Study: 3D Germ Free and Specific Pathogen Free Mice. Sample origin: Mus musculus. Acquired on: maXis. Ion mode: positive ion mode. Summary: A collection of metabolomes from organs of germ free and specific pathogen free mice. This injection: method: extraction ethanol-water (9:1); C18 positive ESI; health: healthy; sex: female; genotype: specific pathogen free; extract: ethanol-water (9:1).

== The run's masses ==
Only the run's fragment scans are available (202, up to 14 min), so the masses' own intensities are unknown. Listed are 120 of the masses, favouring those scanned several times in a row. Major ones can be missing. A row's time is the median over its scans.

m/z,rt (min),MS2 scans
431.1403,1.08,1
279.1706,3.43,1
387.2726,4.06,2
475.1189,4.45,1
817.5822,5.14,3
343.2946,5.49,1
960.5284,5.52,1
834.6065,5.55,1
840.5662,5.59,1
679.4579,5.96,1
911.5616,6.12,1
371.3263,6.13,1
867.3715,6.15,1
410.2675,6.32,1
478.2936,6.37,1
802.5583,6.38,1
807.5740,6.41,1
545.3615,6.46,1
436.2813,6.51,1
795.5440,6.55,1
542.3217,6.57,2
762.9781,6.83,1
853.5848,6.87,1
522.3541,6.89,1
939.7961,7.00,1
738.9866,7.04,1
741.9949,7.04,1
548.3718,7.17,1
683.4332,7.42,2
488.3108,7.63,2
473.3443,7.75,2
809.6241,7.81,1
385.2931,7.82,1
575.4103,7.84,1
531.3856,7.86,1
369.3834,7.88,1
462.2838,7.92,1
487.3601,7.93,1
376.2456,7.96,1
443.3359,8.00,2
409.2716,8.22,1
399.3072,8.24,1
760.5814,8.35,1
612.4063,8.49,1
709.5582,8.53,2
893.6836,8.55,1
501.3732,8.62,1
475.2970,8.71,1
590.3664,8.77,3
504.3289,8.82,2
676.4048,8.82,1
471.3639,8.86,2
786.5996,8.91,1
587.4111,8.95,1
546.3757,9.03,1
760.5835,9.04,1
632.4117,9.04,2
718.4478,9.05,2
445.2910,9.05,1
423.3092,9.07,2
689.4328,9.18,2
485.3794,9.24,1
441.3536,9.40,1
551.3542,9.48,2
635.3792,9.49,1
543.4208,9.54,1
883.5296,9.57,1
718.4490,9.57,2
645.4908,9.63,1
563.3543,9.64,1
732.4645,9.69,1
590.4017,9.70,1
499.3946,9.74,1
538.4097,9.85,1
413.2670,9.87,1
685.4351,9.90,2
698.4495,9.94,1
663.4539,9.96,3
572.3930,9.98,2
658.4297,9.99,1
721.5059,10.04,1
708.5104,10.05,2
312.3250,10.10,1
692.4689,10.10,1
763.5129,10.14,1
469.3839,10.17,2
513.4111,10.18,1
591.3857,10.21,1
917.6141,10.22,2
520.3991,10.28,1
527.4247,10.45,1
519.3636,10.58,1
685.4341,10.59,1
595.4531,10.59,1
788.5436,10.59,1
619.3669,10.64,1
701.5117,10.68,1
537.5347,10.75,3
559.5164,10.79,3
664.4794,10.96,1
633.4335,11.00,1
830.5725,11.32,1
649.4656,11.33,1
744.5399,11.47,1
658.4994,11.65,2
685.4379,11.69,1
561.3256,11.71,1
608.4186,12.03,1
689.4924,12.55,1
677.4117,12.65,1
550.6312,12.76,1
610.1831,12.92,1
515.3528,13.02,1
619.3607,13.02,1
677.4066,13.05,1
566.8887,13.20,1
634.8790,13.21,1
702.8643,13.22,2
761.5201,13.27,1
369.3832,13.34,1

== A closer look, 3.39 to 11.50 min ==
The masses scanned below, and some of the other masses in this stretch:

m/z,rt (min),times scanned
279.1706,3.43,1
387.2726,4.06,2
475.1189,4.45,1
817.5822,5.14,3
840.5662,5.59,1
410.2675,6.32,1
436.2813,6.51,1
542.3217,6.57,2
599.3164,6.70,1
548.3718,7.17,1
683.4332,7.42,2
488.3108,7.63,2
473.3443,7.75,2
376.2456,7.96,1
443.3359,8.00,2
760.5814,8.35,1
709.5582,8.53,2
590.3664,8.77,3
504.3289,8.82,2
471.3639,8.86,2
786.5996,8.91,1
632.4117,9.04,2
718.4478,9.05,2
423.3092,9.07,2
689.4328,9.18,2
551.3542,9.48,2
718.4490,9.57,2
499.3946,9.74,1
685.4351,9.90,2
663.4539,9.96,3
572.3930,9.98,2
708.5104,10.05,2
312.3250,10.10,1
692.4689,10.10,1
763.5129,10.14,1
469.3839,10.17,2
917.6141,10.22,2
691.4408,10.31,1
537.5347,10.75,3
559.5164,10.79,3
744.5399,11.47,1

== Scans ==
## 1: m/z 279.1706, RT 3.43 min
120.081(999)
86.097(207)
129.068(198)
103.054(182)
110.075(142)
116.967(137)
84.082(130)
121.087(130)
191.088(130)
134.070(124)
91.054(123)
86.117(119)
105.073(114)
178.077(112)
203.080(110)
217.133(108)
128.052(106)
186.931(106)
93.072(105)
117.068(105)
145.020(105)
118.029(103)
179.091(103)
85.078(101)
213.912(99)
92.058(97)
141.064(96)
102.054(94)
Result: C15H23N2O3+; most likely C15H22N2O3 as [M+H]+. No structure assigned.

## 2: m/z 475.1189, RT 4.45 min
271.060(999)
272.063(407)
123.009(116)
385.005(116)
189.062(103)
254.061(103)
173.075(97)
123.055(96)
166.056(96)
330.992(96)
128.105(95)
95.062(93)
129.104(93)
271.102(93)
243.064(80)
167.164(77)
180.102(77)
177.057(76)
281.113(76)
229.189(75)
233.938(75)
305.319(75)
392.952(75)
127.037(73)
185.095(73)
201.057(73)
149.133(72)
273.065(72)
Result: By mass alone: 149.133 C11H17+, 123.055 C6H7N2O+.

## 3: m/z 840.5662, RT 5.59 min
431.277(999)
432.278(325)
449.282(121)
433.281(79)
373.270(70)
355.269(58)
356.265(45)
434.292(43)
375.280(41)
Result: Ion formula probably C48H80NaO10+. The selected precursor is its M+1 isotope peak.

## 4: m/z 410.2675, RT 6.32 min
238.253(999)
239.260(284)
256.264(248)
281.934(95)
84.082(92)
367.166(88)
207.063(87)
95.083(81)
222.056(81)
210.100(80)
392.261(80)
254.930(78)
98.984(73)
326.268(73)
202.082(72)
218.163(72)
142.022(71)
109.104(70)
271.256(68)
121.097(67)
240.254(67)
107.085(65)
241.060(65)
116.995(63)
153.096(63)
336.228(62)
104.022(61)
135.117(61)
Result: Tentatively the lipid LPE O-14:1 (C19H40NO6P, [M+H]+).
Fragment ions: 84.082 = C5H10N+ | 98.984 = H4O4P+ | 107.085 = C8H11+ | 135.117 = C10H15+ | 238.253 = C16H32N+ | 256.264 = C16H34NO+ | 326.268 = C19H36NO3+ | 336.228 = C16H35NO4P+ loss of C3H6O2

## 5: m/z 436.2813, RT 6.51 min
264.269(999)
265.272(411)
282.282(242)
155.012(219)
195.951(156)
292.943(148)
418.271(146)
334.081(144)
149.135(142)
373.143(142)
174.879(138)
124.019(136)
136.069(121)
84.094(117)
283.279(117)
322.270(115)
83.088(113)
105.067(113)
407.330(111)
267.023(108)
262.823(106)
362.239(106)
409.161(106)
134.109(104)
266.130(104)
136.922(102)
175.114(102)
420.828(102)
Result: Ion formula probably C21H43NO6P+.

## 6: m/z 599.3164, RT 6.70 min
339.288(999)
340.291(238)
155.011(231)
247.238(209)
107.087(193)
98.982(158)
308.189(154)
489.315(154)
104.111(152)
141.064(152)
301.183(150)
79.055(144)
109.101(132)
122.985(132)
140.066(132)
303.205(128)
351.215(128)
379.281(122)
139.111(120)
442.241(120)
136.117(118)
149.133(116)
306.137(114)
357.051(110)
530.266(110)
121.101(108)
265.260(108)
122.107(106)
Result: Ion formula probably C27H52O12P+. This scan alone may not settle the call.

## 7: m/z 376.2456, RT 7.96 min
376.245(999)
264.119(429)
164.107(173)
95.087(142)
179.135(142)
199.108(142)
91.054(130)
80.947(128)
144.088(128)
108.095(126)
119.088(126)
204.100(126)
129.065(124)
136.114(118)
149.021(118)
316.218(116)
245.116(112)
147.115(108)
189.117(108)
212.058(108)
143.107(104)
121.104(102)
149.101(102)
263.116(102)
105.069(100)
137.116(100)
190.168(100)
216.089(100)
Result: By mass alone: 143.107 C8H15O2+, 129.065 C5H9N2O2+, 91.054 C7H7+.

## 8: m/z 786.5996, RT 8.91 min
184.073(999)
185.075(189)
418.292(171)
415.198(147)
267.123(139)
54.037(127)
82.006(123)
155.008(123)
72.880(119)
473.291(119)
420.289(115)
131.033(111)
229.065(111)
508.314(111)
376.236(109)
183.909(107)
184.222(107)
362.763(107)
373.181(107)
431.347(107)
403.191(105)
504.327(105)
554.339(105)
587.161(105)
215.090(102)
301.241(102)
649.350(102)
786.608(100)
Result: Ion formula probably C44H85NO8P+. Class: Glycerophospholipids.
Fragment ions: 131.033 = C5H7O4+ | 184.073 = C5H15NO4P+ | 215.090 = C10H15O5+ | 229.065 = C17H9O+ | 267.123 = C14H19O5+ | 301.241 = C20H31NO+• | 473.291 = C24H44NO6P+• | 786.608 = C44H85NO8P+ (precursor)

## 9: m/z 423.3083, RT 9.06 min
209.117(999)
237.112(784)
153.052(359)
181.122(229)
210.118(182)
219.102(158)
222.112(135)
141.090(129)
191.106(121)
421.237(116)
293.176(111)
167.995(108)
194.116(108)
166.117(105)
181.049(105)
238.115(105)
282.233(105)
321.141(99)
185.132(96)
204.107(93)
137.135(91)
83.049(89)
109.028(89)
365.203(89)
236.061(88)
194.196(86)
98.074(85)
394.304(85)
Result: Ion formula probably C25H43O5+. This scan alone may not settle the call.
Fragment ions: 83.049 = C5H7O+ | 109.028 = C6H5O2+ | 181.049 = C9H9O4+ | 181.122 = C11H17O2+ | 185.132 = C14H17+ | 191.106 = C12H15O2+ | 209.117 = C12H17O3+ | 219.102 = C13H15O3+ | 237.112 = C13H17O4+ | 293.176 = C17H25O4+

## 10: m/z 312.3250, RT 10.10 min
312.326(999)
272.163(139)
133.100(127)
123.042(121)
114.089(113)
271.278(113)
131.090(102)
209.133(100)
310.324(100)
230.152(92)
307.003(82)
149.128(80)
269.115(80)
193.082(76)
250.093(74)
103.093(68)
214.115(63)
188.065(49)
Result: Ion formula probably C20H42NO+. This scan alone may not settle the call.

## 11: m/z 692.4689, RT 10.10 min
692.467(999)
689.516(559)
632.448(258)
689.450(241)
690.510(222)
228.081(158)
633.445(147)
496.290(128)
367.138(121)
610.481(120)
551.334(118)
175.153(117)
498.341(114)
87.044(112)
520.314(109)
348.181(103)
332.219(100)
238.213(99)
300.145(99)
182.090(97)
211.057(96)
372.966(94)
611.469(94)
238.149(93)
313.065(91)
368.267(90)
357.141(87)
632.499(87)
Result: Precursor loses C2H4O2 to 632.448. By mass alone: 87.044 C4H7O2+.

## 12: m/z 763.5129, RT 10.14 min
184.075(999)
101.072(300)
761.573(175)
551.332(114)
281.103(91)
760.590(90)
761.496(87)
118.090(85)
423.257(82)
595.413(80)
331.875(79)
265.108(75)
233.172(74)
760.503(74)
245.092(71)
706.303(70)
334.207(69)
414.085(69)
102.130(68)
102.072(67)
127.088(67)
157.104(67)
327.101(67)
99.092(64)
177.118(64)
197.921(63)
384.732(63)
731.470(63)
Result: By mass alone: 101.072 C4H9N2O+, 99.092 C5H11N2+.

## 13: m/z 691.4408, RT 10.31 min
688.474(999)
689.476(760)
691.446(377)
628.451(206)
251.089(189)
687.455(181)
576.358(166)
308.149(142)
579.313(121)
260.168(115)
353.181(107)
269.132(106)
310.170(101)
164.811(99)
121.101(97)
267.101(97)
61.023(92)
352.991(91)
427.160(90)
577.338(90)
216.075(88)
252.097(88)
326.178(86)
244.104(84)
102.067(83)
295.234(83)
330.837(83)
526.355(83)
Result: By mass alone: 121.101 C9H13+.

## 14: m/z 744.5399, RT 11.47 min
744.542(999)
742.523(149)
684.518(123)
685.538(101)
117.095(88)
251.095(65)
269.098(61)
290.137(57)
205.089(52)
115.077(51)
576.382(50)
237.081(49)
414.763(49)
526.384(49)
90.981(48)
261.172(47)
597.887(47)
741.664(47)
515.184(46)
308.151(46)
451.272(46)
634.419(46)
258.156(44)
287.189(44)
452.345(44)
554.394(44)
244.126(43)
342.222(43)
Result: Ion formula probably C44H74NO8+.

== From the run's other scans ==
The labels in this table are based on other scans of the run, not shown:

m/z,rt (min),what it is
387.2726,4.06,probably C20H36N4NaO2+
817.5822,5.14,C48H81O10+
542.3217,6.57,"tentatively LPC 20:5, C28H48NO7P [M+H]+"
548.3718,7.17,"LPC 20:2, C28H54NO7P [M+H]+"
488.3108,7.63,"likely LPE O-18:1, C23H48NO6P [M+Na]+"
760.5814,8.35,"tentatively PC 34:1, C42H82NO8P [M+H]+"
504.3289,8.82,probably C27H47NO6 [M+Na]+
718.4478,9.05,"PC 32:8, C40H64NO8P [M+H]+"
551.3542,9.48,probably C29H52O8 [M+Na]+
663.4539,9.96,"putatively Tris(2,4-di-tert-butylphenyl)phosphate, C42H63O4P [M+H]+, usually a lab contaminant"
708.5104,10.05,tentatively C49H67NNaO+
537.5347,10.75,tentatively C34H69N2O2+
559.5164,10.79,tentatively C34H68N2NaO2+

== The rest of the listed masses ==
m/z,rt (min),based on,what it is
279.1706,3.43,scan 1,probably C15H22N2O3 [M+H]+
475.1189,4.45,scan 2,unknown
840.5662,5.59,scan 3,perhaps an isotope peak of C48H80NaO10+
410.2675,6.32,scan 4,"tentatively LPE O-14:1, C19H40NO6P [M+H]+"
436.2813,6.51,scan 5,tentatively C21H43NO6P+
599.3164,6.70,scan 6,tentatively C27H52O12P+
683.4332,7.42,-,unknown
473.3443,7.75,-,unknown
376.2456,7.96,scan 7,unknown
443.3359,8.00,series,"probably a PEG-type polymer or detergent, in a series 44.026 Da apart in neutral mass"
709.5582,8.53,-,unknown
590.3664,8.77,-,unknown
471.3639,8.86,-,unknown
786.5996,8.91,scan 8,tentatively C44H85NO8P+
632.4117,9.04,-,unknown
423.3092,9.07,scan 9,tentatively C25H43O5+
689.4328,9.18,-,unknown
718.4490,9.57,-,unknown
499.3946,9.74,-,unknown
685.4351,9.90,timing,"probably [M+Na]+ of the molecule that gives 663.4539 (putatively Tris(2,4-di-tert-butylphenyl)phosphate), usually a lab contaminant"
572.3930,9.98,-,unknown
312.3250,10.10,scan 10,tentatively C20H42NO+
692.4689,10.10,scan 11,unknown
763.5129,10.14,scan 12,unknown
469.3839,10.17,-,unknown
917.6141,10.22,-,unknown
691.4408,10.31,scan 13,unknown
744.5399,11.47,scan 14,tentatively C44H74NO8+

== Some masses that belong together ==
- At 9.96 min, 2 masses probably come from one molecule, putatively Tris(2,4-di-tert-butylphenyl)phosphate (C42H63O4P), usually a lab contaminant: 663.4539 [M+H]+ and 685.4351 [M+Na]+.